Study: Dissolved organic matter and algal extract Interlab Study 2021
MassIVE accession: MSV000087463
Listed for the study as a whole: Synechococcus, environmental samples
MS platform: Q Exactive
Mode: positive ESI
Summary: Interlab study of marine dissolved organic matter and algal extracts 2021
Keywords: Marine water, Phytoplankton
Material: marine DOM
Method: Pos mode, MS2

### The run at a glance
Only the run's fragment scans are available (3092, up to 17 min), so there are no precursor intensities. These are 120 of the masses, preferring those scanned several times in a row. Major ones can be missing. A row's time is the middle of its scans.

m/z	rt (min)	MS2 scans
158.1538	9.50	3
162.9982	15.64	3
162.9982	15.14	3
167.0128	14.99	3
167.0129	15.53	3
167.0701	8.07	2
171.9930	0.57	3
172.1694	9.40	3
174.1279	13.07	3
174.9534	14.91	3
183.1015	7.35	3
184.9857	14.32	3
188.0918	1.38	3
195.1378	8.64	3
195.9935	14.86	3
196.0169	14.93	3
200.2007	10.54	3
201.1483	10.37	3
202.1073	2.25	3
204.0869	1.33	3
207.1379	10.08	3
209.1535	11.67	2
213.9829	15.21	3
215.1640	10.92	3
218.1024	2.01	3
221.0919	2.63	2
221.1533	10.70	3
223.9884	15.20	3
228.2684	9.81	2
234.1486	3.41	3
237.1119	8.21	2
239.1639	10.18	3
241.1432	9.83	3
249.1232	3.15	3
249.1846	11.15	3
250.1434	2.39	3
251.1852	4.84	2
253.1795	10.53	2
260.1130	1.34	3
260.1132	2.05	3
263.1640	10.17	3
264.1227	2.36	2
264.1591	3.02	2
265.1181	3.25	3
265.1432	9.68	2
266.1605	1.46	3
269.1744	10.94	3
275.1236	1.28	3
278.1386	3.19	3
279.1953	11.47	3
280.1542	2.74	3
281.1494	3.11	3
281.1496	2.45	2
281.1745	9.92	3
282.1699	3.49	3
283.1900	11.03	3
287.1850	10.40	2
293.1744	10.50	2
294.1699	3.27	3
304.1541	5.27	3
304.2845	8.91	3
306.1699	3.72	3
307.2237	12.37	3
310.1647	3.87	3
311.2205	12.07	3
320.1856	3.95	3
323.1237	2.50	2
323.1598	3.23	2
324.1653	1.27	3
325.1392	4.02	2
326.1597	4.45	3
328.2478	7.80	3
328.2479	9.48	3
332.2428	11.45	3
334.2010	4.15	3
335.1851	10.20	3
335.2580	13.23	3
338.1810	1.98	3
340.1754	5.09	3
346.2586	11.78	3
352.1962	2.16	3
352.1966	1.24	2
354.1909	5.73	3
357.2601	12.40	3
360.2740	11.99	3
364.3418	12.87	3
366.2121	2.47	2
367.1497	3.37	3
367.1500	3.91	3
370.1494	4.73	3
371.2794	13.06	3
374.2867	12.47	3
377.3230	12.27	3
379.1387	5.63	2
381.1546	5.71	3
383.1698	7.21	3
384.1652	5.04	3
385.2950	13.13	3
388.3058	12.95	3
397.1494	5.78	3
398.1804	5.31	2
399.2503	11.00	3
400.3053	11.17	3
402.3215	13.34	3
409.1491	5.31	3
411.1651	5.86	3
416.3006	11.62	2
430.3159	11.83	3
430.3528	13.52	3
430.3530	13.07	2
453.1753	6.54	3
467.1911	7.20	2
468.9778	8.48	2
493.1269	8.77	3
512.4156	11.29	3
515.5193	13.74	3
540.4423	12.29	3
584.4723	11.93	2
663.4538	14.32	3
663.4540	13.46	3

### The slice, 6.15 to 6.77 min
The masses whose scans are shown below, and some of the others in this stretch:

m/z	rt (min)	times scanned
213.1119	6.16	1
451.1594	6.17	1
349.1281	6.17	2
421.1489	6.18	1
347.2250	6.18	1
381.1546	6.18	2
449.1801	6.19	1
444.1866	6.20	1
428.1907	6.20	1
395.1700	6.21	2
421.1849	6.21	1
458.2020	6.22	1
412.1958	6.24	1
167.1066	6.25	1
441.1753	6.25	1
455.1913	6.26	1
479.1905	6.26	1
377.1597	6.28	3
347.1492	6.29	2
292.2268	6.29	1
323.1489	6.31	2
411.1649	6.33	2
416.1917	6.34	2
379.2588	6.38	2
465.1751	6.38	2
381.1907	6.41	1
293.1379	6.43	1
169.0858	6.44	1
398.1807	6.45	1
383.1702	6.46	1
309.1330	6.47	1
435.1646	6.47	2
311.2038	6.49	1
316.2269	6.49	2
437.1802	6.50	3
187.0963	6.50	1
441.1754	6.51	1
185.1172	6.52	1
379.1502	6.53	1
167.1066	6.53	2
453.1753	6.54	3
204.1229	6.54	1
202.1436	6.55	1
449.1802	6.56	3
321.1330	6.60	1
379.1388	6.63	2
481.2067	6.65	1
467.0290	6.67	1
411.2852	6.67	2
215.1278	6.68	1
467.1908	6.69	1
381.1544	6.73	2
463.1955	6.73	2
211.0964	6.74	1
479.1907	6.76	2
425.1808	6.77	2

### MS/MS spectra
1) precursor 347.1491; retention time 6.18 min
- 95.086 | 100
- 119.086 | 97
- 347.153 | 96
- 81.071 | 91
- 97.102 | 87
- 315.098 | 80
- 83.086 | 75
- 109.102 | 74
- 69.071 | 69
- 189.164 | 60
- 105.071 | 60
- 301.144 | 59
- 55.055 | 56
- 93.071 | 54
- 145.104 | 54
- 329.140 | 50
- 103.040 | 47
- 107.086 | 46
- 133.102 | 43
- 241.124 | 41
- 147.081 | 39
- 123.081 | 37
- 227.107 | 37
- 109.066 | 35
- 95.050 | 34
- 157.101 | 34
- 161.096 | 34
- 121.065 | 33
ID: Ion formula C19H23O6+; adduct and structure open. Possibly formed in the source.
Fragment ions: 347.153 C19H23O6+ (precursor) | 329.140 C19H21O5+ | 301.144 C18H21O4+ | 241.124 C16H17O2+ | 227.107 C15H15O2+ | 161.096 C11H13O+ | 157.101 C12H13+ | 147.081 C10H11O+ | 121.065 C8H9O+ | 119.086 C9H11+ | 109.102 C8H13+ | 109.066 C7H9O+ | 107.086 C8H11+ | 105.071 C8H9+ | 103.040 C4H7O3+ | 97.102 C7H13+ | 95.086 C7H11+ | 95.050 C6H7O+ | 93.071 C7H9+ | 83.086 C6H11+ | 81.071 C6H9+ | 69.071 C5H9+ | 55.055 C4H7+

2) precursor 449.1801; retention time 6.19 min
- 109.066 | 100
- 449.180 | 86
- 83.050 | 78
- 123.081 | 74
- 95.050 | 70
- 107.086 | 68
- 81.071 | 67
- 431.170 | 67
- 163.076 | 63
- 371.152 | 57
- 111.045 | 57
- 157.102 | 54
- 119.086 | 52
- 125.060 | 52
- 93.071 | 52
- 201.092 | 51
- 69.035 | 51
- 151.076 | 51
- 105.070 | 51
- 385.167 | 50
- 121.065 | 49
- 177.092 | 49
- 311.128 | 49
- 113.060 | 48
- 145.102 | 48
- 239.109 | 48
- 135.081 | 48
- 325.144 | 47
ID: Ion C23H29O9+, likely [M+H]+ of C23H28O9; structure open.
Fragment ions: 449.180 C23H29O9+ (precursor) | 385.167 C22H25O6+ | 325.144 C20H21O4+ | 239.109 C16H15O2+ | 201.092 C13H13O2+ | 177.092 C11H13O2+ | 163.076 C10H11O2+ | 157.102 C12H13+ | 151.076 C9H11O2+ | 125.060 C7H9O2+ | 121.065 C8H9O+ | 119.086 C9H11+ | 113.060 C6H9O2+ | 111.045 C6H7O2+ | 109.066 C7H9O+ | 107.086 C8H11+ | 105.070 C8H9+ | 95.050 C6H7O+ | 93.071 C7H9+ | 83.050 C5H7O+ | 81.071 C6H9+ | 69.035 C4H5O+

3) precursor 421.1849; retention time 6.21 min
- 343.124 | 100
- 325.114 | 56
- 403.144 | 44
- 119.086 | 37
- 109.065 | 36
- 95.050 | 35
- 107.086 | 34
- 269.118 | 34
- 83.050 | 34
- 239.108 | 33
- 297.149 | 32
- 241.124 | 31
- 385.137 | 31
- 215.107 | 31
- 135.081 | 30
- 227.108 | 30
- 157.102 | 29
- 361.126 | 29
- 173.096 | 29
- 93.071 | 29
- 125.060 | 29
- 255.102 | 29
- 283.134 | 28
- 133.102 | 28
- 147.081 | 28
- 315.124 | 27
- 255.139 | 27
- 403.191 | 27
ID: Precursor loses C6H12O6 to 241.124. Small ions: 157.102 C12H13+, 125.060 C7H9O2+, 119.086 C9H11+, 109.065 C7H9O+, 107.086 C8H11+, 95.050 C6H7O+, 93.071 C7H9+, 83.050 C5H7O+.

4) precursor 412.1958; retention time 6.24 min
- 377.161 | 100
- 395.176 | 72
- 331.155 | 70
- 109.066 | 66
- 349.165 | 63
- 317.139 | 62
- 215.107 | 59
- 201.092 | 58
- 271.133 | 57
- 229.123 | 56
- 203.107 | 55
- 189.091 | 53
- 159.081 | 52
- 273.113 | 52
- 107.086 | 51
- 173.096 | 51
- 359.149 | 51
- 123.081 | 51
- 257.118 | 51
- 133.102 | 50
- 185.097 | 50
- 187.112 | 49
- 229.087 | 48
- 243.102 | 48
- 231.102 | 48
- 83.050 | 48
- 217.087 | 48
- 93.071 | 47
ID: Tentative composition C20H30NO8+.
Fragment ions: 377.161 C20H25O7+ | 349.165 C19H25O6+ | 331.155 C19H23O5+ | 317.139 C18H21O5+ | 271.133 C17H19O3+ | 231.102 C14H15O3+ | 229.123 C15H17O2+ | 217.087 C13H13O3+ | 215.107 C14H15O2+ | 203.107 C13H15O2+ | 201.092 C13H13O2+ | 189.091 C12H13O2+ | 187.112 C13H15O+ | 185.097 C13H13O+ | 173.096 C12H13O+ | 159.081 C11H11O+ | 109.066 C7H9O+ | 107.086 C8H11+ | 93.071 C7H9+ | 83.050 C5H7O+

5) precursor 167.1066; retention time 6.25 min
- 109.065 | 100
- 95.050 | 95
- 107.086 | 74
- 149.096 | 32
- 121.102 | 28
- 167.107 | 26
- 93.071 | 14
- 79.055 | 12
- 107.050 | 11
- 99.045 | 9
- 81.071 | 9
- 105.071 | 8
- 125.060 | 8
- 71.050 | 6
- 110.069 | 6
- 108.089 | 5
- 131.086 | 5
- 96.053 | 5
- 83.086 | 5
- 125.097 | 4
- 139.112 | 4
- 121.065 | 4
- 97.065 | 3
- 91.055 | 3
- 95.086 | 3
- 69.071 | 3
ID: Ion formula C10H15O2+; adduct and structure open.
Fragment ions: 167.107 C10H15O2+ (precursor) | 149.096 C10H13O+ | 139.112 C9H15O+ | 131.086 C10H11+ | 125.097 C8H13O+ | 125.060 C7H9O2+ | 109.065 C7H9O+ | 107.086 C8H11+ | 107.050 C7H7O+ | 105.071 C8H9+ | 99.045 C5H7O2+ | 95.050 C6H7O+ | 93.071 C7H9+ | 83.086 C6H11+ | 81.071 C6H9+ | 79.055 C6H7+ | 71.050 C4H7O+

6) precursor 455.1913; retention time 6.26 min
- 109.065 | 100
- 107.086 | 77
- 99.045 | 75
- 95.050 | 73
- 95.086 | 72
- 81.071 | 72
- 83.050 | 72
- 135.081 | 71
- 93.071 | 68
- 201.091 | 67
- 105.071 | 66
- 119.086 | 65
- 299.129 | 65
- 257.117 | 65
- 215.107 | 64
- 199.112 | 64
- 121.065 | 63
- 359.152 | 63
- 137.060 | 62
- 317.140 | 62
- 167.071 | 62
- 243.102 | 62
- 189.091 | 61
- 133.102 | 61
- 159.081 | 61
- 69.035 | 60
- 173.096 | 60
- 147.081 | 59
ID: Ion C22H31O10+, likely [M+H]+ of C22H30O10; structure open.
Fragment ions: 359.152 C20H23O6+ | 317.140 C18H21O5+ | 243.102 C15H15O3+ | 215.107 C14H15O2+ | 201.091 C13H13O2+ | 199.112 C14H15O+ | 189.091 C12H13O2+ | 173.096 C12H13O+ | 167.071 C9H11O3+ | 159.081 C11H11O+ | 147.081 C10H11O+ | 137.060 C8H9O2+ | 121.065 C8H9O+ | 119.086 C9H11+ | 109.065 C7H9O+ | 107.086 C8H11+ | 105.071 C8H9+ | 99.045 C5H7O2+ | 95.086 C7H11+ | 95.050 C6H7O+ | 93.071 C7H9+ | 83.050 C5H7O+ | 81.071 C6H9+ | 69.035 C4H5O+

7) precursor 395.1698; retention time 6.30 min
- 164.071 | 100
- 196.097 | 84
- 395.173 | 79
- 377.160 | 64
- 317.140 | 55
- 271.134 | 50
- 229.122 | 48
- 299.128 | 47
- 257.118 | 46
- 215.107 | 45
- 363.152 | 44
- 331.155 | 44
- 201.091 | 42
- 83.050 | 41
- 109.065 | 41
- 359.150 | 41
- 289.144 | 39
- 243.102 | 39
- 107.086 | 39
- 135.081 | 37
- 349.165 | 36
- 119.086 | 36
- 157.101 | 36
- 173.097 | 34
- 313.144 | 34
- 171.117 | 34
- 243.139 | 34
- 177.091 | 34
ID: Ion C20H27O8+, likely [M+H]+ of C20H26O8; structure open.
Fragment ions: 395.173 C20H27O8+ (precursor) | 377.160 C20H25O7+ | 359.150 C20H23O6+ | 349.165 C19H25O6+ | 331.155 C19H23O5+ | 317.140 C18H21O5+ | 313.144 C19H21O4+ | 299.128 C18H19O4+ | 289.144 C17H21O4+ | 271.134 C17H19O3+ | 257.118 C16H17O3+ | 243.139 C16H19O2+ | 243.102 C15H15O3+ | 215.107 C14H15O2+ | 201.091 C13H13O2+ | 177.091 C11H13O2+ | 173.097 C12H13O+ | 171.117 C13H15+ | 157.101 C12H13+ | 119.086 C9H11+ | 109.065 C7H9O+ | 107.086 C8H11+ | 83.050 C5H7O+

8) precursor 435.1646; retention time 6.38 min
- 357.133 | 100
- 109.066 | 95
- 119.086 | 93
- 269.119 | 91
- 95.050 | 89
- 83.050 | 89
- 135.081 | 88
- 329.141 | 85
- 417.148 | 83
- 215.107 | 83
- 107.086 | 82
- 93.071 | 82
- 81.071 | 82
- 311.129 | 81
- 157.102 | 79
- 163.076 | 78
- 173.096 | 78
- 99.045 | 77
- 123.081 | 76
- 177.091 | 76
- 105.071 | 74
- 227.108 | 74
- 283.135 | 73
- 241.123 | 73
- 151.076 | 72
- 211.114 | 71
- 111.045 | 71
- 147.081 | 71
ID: Ion C22H27O9+, likely [M+H]+ of C22H26O9; structure open.
Fragment ions: 329.141 C19H21O5+ | 311.129 C19H19O4+ | 283.135 C18H19O3+ | 269.119 C17H17O3+ | 241.123 C16H17O2+ | 227.108 C15H15O2+ | 215.107 C14H15O2+ | 177.091 C11H13O2+ | 173.096 C12H13O+ | 163.076 C10H11O2+ | 157.102 C12H13+ | 151.076 C9H11O2+ | 147.081 C10H11O+ | 119.086 C9H11+ | 111.045 C6H7O2+ | 109.066 C7H9O+ | 107.086 C8H11+ | 105.071 C8H9+ | 99.045 C5H7O2+ | 95.050 C6H7O+ | 93.071 C7H9+ | 83.050 C5H7O+ | 81.071 C6H9+

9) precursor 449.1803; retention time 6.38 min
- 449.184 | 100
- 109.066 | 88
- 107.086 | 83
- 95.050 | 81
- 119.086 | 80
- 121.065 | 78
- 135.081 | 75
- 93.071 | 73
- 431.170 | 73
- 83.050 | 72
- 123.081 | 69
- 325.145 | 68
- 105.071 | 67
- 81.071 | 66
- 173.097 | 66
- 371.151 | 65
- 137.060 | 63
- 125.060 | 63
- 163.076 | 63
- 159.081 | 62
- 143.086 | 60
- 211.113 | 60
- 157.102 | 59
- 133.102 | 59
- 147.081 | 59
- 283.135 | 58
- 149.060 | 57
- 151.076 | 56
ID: Ion C23H29O9+, likely [M+H]+ of C23H28O9; structure open.
Fragment ions: 449.184 C23H29O9+ (precursor) | 371.151 C21H23O6+ | 325.145 C20H21O4+ | 283.135 C18H19O3+ | 211.113 C15H15O+ | 173.097 C12H13O+ | 163.076 C10H11O2+ | 159.081 C11H11O+ | 157.102 C12H13+ | 151.076 C9H11O2+ | 149.060 C9H9O2+ | 147.081 C10H11O+ | 143.086 C11H11+ | 137.060 C8H9O2+ | 125.060 C7H9O2+ | 121.065 C8H9O+ | 119.086 C9H11+ | 109.066 C7H9O+ | 107.086 C8H11+ | 105.071 C8H9+ | 95.050 C6H7O+ | 93.071 C7H9+ | 83.050 C5H7O+ | 81.071 C6H9+

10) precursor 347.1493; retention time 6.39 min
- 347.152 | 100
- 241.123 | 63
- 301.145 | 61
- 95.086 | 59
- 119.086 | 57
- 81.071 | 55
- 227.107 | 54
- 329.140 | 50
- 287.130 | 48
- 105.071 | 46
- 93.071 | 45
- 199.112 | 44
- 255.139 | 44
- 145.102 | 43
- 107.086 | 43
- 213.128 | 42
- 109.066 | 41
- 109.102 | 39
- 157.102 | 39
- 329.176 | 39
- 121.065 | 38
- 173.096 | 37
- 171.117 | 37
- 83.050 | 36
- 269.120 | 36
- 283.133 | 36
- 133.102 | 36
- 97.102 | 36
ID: Ion formula C19H23O6+; adduct and structure open.
Fragment ions: 347.152 C19H23O6+ (precursor) | 329.140 C19H21O5+ | 301.145 C18H21O4+ | 287.130 C17H19O4+ | 283.133 C18H19O3+ | 255.139 C17H19O2+ | 241.123 C16H17O2+ | 227.107 C15H15O2+ | 213.128 C15H17O+ | 199.112 C14H15O+ | 173.096 C12H13O+ | 171.117 C13H15+ | 157.102 C12H13+ | 121.065 C8H9O+ | 119.086 C9H11+ | 109.102 C8H13+ | 109.066 C7H9O+ | 107.086 C8H11+ | 105.071 C8H9+ | 97.102 C7H13+ | 95.086 C7H11+ | 93.071 C7H9+ | 83.050 C5H7O+ | 81.071 C6H9+

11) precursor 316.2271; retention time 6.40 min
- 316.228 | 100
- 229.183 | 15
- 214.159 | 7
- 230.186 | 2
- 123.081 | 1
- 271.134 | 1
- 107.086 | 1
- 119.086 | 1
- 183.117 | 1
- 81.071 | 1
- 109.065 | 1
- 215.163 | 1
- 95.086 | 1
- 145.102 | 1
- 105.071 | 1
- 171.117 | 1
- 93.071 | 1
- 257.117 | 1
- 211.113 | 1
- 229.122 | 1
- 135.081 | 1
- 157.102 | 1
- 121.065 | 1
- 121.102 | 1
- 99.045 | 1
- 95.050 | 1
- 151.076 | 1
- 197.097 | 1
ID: Ion formula C20H30NO2+; adduct and structure open.
Fragment ions: 316.228 C20H30NO2+ (precursor) | 229.183 C16H23N+• | 229.122 C15H17O2+ | 214.159 C15H20N+ | 183.117 C14H15+ | 171.117 C13H15+ | 157.102 C12H13+ | 151.076 C9H11O2+ | 121.065 C8H9O+ | 119.086 C9H11+ | 109.065 C7H9O+ | 107.086 C8H11+ | 105.071 C8H9+ | 99.045 C5H7O2+ | 95.086 C7H11+ | 95.050 C6H7O+ | 93.071 C7H9+ | 81.071 C6H9+

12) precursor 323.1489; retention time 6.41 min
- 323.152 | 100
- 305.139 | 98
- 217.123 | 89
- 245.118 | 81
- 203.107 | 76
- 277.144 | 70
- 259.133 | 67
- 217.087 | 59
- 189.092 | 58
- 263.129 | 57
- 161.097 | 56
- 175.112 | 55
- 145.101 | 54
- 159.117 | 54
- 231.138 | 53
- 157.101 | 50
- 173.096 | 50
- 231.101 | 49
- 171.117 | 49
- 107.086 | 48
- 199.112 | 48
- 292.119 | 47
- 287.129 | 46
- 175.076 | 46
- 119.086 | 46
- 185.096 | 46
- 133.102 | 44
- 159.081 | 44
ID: Ion C17H23O6+, likely [M+H]+ of C17H22O6; structure open.
Fragment ions: 323.152 C17H23O6+ (precursor) | 305.139 C17H21O5+ | 287.129 C17H19O4+ | 277.144 C16H21O4+ | 263.129 C15H19O4+ | 259.133 C16H19O3+ | 245.118 C15H17O3+ | 231.138 C15H19O2+ | 217.123 C14H17O2+ | 217.087 C13H13O3+ | 203.107 C13H15O2+ | 199.112 C14H15O+ | 189.092 C12H13O2+ | 185.096 C13H13O+ | 175.112 C12H15O+ | 175.076 C11H11O2+ | 173.096 C12H13O+ | 171.117 C13H15+ | 161.097 C11H13O+ | 159.117 C12H15+ | 159.081 C11H11O+ | 157.101 C12H13+ | 119.086 C9H11+ | 107.086 C8H11+

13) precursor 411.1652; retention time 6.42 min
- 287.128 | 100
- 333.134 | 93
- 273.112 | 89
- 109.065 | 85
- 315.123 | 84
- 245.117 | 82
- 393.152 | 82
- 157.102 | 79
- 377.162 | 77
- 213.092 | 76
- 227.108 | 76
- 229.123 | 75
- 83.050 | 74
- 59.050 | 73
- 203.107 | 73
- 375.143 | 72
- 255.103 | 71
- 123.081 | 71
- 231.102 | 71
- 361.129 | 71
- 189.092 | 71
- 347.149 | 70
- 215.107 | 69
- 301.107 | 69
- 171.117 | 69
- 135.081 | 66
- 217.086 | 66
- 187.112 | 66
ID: Ion C20H27O9+, likely [M+H]+ of C20H26O9; structure open.
Fragment ions: 361.129 C19H21O7+ | 347.149 C19H23O6+ | 333.134 C18H21O6+ | 315.123 C18H19O5+ | 301.107 C17H17O5+ | 287.128 C17H19O4+ | 273.112 C16H17O4+ | 245.117 C15H17O3+ | 231.102 C14H15O3+ | 229.123 C15H17O2+ | 227.108 C15H15O2+ | 217.086 C13H13O3+ | 215.107 C14H15O2+ | 213.092 C14H13O2+ | 203.107 C13H15O2+ | 189.092 C12H13O2+ | 187.112 C13H15O+ | 171.117 C13H15+ | 157.102 C12H13+ | 109.065 C7H9O+ | 83.050 C5H7O+ | 59.050 C3H7O+

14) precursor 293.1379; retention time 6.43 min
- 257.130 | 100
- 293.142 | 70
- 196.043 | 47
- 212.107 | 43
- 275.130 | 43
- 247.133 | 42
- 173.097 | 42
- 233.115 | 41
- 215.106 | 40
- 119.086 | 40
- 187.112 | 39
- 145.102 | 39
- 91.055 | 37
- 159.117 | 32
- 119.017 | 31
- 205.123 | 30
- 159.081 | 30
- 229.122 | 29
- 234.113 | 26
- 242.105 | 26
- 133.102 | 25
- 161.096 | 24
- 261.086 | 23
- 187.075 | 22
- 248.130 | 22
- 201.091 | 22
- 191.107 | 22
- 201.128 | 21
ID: Precursor loses H2O to 275.130, CH2O2 to 247.133, CH2O2 + H2O to 229.122, C5H8O4 to 161.096. Small ions: 159.117 C12H15+, 119.086 C9H11+, 91.055 C7H7+. Often a marker: 91.055 (benzyl or tropylium); isomers are possible.

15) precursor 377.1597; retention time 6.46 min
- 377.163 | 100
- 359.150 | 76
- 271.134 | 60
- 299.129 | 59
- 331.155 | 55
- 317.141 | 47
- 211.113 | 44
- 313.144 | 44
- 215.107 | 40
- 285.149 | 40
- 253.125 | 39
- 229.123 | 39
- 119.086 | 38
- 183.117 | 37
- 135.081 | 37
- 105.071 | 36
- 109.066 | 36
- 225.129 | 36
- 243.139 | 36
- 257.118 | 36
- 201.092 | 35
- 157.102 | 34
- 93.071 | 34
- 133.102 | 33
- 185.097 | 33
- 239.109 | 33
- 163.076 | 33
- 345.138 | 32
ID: Ion formula C20H25O7+; adduct and structure open.
Fragment ions: 377.163 C20H25O7+ (precursor) | 359.150 C20H23O6+ | 331.155 C19H23O5+ | 317.141 C18H21O5+ | 313.144 C19H21O4+ | 299.129 C18H19O4+ | 285.149 C18H21O3+ | 271.134 C17H19O3+ | 257.118 C16H17O3+ | 243.139 C16H19O2+ | 229.123 C15H17O2+ | 225.129 C16H17O+ | 215.107 C14H15O2+ | 211.113 C15H15O+ | 201.092 C13H13O2+ | 185.097 C13H13O+ | 183.117 C14H15+ | 163.076 C10H11O2+ | 157.102 C12H13+ | 119.086 C9H11+ | 109.066 C7H9O+ | 105.071 C8H9+ | 93.071 C7H9+

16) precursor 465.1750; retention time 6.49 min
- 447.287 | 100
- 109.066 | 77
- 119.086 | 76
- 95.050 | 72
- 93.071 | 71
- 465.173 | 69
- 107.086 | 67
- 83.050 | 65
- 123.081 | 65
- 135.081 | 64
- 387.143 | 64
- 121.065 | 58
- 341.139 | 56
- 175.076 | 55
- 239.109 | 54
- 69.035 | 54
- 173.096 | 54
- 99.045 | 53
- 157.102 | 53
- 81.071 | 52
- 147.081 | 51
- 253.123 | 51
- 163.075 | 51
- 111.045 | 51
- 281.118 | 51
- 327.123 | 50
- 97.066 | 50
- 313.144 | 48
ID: Ion C23H29O10+, likely [M+H]+ of C23H28O10; structure open.
Fragment ions: 465.173 C23H29O10+ (precursor) | 341.139 C20H21O5+ | 327.123 C19H19O5+ | 313.144 C19H21O4+ | 281.118 C18H17O3+ | 253.123 C17H17O2+ | 239.109 C16H15O2+ | 175.076 C11H11O2+ | 173.096 C12H13O+ | 163.075 C10H11O2+ | 157.102 C12H13+ | 147.081 C10H11O+ | 121.065 C8H9O+ | 119.086 C9H11+ | 111.045 C6H7O2+ | 109.066 C7H9O+ | 107.086 C8H11+ | 99.045 C5H7O2+ | 97.066 C6H9O+ | 95.050 C6H7O+ | 93.071 C7H9+ | 83.050 C5H7O+ | 81.071 C6H9+ | 69.035 C4H5O+

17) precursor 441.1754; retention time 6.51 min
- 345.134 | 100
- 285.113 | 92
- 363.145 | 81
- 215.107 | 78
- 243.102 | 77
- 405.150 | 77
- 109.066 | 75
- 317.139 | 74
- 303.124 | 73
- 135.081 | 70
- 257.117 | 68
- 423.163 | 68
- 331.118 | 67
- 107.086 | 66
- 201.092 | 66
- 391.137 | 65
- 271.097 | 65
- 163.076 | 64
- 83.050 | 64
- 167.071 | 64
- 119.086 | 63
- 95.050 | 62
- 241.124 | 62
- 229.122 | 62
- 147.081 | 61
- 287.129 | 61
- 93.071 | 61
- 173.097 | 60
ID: Ion C21H29O10+, likely [M+H]+ of C21H28O10; structure open.
Fragment ions: 363.145 C19H23O7+ | 345.134 C19H21O6+ | 331.118 C18H19O6+ | 317.139 C18H21O5+ | 303.124 C17H19O5+ | 287.129 C17H19O4+ | 257.117 C16H17O3+ | 243.102 C15H15O3+ | 241.124 C16H17O2+ | 215.107 C14H15O2+ | 201.092 C13H13O2+ | 173.097 C12H13O+ | 167.071 C9H11O3+ | 163.076 C10H11O2+ | 147.081 C10H11O+ | 119.086 C9H11+ | 109.066 C7H9O+ | 107.086 C8H11+ | 95.050 C6H7O+ | 93.071 C7H9+ | 83.050 C5H7O+

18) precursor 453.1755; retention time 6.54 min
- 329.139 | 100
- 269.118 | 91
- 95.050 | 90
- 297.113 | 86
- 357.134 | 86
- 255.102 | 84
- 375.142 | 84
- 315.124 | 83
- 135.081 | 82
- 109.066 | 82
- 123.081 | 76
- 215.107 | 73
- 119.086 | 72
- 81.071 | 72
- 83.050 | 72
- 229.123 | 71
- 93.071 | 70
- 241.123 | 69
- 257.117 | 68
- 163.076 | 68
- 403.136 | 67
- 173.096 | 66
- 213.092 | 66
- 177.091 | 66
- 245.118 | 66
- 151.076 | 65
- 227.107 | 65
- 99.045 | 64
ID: Ion C22H29O10+, likely [M+H]+ of C22H28O10; structure open.
Fragment ions: 357.134 C20H21O6+ | 329.139 C19H21O5+ | 315.124 C18H19O5+ | 269.118 C17H17O3+ | 257.117 C16H17O3+ | 255.102 C16H15O3+ | 245.118 C15H17O3+ | 241.123 C16H17O2+ | 229.123 C15H17O2+ | 227.107 C15H15O2+ | 215.107 C14H15O2+ | 213.092 C14H13O2+ | 177.091 C11H13O2+ | 173.096 C12H13O+ | 163.076 C10H11O2+ | 151.076 C9H11O2+ | 119.086 C9H11+ | 109.066 C7H9O+ | 99.045 C5H7O2+ | 95.050 C6H7O+ | 93.071 C7H9+ | 83.050 C5H7O+ | 81.071 C6H9+

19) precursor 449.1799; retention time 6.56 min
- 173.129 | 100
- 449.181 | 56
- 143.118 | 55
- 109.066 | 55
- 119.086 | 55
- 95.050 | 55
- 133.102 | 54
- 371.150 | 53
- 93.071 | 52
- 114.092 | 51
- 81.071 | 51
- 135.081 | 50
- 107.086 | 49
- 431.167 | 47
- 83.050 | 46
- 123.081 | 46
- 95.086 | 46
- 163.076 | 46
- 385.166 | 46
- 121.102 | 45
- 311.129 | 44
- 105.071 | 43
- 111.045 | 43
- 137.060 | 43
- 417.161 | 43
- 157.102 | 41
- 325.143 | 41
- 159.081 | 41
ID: Ion C23H29O9+, likely [M+H]+ of C23H28O9; structure open.
Fragment ions: 449.181 C23H29O9+ (precursor) | 385.166 C22H25O6+ | 371.150 C21H23O6+ | 311.129 C19H19O4+ | 163.076 C10H11O2+ | 159.081 C11H11O+ | 157.102 C12H13+ | 137.060 C8H9O2+ | 119.086 C9H11+ | 111.045 C6H7O2+ | 109.066 C7H9O+ | 107.086 C8H11+ | 105.071 C8H9+ | 95.086 C7H11+ | 95.050 C6H7O+ | 93.071 C7H9+ | 83.050 C5H7O+ | 81.071 C6H9+

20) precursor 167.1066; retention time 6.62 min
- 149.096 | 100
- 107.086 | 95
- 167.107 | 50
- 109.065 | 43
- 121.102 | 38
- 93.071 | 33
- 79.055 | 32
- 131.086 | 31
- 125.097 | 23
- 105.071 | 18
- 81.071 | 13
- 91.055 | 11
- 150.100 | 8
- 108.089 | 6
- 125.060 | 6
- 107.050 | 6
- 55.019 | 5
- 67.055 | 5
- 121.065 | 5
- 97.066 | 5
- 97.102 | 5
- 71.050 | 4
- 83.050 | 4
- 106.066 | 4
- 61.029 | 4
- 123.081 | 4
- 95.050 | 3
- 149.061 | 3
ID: Ion formula C10H15O2+; adduct and structure open.
Fragment ions: 167.107 C10H15O2+ (precursor) | 149.096 C10H13O+ | 131.086 C10H11+ | 125.097 C8H13O+ | 125.060 C7H9O2+ | 121.065 C8H9O+ | 109.065 C7H9O+ | 107.086 C8H11+ | 107.050 C7H7O+ | 105.071 C8H9+ | 97.102 C7H13+ | 97.066 C6H9O+ | 93.071 C7H9+ | 91.055 C7H7+ | 83.050 C5H7O+ | 81.071 C6H9+ | 79.055 C6H7+ | 71.050 C4H7O+ | 67.055 C5H7+ | 55.019 C3H3O+

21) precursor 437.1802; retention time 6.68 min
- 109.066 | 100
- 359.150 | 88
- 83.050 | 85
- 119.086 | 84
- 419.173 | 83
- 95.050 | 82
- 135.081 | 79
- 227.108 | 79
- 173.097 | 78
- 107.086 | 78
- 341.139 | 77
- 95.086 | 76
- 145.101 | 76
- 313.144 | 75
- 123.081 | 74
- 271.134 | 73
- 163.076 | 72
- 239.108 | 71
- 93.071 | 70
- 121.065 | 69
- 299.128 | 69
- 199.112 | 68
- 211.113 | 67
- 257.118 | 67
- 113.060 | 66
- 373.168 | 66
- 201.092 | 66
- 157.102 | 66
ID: Ion C22H29O9+, likely [M+H]+ of C22H28O9; structure open.
Fragment ions: 419.173 C22H27O8+ | 373.168 C21H25O6+ | 359.150 C20H23O6+ | 341.139 C20H21O5+ | 313.144 C19H21O4+ | 299.128 C18H19O4+ | 271.134 C17H19O3+ | 257.118 C16H17O3+ | 239.108 C16H15O2+ | 227.108 C15H15O2+ | 211.113 C15H15O+ | 201.092 C13H13O2+ | 199.112 C14H15O+ | 173.097 C12H13O+ | 163.076 C10H11O2+ | 157.102 C12H13+ | 121.065 C8H9O+ | 119.086 C9H11+ | 113.060 C6H9O2+ | 109.066 C7H9O+ | 107.086 C8H11+ | 95.086 C7H11+ | 95.050 C6H7O+ | 93.071 C7H9+ | 83.050 C5H7O+

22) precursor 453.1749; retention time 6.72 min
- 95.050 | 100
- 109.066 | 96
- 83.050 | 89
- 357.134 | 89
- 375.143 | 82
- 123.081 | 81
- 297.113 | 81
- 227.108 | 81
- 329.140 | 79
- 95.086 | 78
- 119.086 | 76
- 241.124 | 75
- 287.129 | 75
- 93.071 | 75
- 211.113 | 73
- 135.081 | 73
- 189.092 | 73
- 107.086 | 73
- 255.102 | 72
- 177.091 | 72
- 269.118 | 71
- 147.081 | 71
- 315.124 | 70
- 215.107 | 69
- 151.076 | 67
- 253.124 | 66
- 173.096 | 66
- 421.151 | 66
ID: Ion C22H29O10+, likely [M+H]+ of C22H28O10; structure open.
Fragment ions: 421.151 C21H25O9+ | 357.134 C20H21O6+ | 329.140 C19H21O5+ | 315.124 C18H19O5+ | 287.129 C17H19O4+ | 269.118 C17H17O3+ | 255.102 C16H15O3+ | 253.124 C17H17O2+ | 241.124 C16H17O2+ | 227.108 C15H15O2+ | 215.107 C14H15O2+ | 211.113 C15H15O+ | 189.092 C12H13O2+ | 177.091 C11H13O2+ | 173.096 C12H13O+ | 151.076 C9H11O2+ | 147.081 C10H11O+ | 119.086 C9H11+ | 109.066 C7H9O+ | 107.086 C8H11+ | 95.086 C7H11+ | 95.050 C6H7O+ | 93.071 C7H9+ | 83.050 C5H7O+

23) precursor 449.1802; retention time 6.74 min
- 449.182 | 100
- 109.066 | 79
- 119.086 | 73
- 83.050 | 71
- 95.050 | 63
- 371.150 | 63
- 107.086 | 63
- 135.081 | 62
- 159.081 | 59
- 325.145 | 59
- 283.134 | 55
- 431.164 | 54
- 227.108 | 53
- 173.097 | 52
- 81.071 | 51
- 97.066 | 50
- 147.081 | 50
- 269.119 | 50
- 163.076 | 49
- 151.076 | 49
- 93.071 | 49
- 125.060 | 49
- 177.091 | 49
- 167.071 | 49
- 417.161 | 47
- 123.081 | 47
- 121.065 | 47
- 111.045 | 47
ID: Ion C23H29O9+, likely [M+H]+ of C23H28O9; structure open.
Fragment ions: 449.182 C23H29O9+ (precursor) | 371.150 C21H23O6+ | 325.145 C20H21O4+ | 283.134 C18H19O3+ | 269.119 C17H17O3+ | 227.108 C15H15O2+ | 177.091 C11H13O2+ | 173.097 C12H13O+ | 167.071 C9H11O3+ | 163.076 C10H11O2+ | 159.081 C11H11O+ | 151.076 C9H11O2+ | 147.081 C10H11O+ | 125.060 C7H9O2+ | 121.065 C8H9O+ | 119.086 C9H11+ | 111.045 C6H7O2+ | 109.066 C7H9O+ | 107.086 C8H11+ | 97.066 C6H9O+ | 95.050 C6H7O+ | 93.071 C7H9+ | 83.050 C5H7O+ | 81.071 C6H9+

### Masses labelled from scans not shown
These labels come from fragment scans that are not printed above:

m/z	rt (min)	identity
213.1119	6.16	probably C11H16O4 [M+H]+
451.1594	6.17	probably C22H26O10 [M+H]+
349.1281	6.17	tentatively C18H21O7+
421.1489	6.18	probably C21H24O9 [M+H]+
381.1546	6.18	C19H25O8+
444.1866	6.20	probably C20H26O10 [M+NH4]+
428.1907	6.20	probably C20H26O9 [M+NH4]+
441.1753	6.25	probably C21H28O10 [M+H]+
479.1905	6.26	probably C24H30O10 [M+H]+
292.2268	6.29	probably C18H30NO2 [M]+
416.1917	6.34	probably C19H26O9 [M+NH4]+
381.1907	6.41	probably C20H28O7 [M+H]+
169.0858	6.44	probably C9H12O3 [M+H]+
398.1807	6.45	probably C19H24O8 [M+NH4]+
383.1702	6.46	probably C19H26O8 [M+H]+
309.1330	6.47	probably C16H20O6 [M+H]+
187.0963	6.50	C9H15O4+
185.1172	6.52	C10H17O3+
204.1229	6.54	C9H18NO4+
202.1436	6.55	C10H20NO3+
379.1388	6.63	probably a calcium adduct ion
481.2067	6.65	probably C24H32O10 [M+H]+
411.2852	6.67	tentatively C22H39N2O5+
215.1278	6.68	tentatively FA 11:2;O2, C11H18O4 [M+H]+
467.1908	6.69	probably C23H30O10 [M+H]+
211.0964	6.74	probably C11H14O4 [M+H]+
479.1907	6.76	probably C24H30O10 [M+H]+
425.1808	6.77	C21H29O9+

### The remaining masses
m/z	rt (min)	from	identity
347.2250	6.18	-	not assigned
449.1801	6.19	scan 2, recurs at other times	probably C23H28O9 [M+H]+ (perhaps background, or a peak's tail)
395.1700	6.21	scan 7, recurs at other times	probably C20H26O8 [M+H]+ (perhaps background, or a peak's tail)
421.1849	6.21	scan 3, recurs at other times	not assigned (perhaps background, or a peak's tail)
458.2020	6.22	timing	probably [M+NH4]+ of the molecule that gives 441.1753 (C21H28O10)
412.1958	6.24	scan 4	tentatively C20H30NO8+
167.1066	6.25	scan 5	C10H15O2+
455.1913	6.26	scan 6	probably C22H30O10 [M+H]+
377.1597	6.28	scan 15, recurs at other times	C20H25O7+ (perhaps background, or a peak's tail)
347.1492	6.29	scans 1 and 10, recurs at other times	C19H23O6+ (perhaps background, or a peak's tail)
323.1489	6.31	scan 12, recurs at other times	probably C17H22O6 [M+H]+ (perhaps background, or a peak's tail)
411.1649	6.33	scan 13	probably C20H26O9 [M+H]+
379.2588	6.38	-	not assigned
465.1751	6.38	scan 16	probably C23H28O10 [M+H]+
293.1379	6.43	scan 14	not assigned
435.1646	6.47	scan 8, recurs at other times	probably C22H26O9 [M+H]+ (perhaps background, or a peak's tail)
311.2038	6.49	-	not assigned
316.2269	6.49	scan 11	C20H30NO2+
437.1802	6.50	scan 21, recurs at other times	probably C22H28O9 [M+H]+ (perhaps background, or a peak's tail)
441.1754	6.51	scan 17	probably C21H28O10 [M+H]+
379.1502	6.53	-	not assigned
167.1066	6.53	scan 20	C10H15O2+
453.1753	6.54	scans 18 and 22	probably C22H28O10 [M+H]+
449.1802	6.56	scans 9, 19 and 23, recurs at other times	probably C23H28O9 [M+H]+ (perhaps background, or a peak's tail)
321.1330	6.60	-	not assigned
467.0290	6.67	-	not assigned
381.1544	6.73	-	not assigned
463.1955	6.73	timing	probably [M+H-H2O]+ of the molecule that gives 481.2067 (C24H32O10)

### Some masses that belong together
- At 6.25 min, 2 masses probably come from one molecule, C21H28O10: 441.1753 [M+H]+ and 458.2020 [M+NH4]+.
- At 6.65 min, 2 masses probably come from one molecule, C24H32O10: 481.2067 [M+H]+ and 463.1955 [M+H-H2O]+.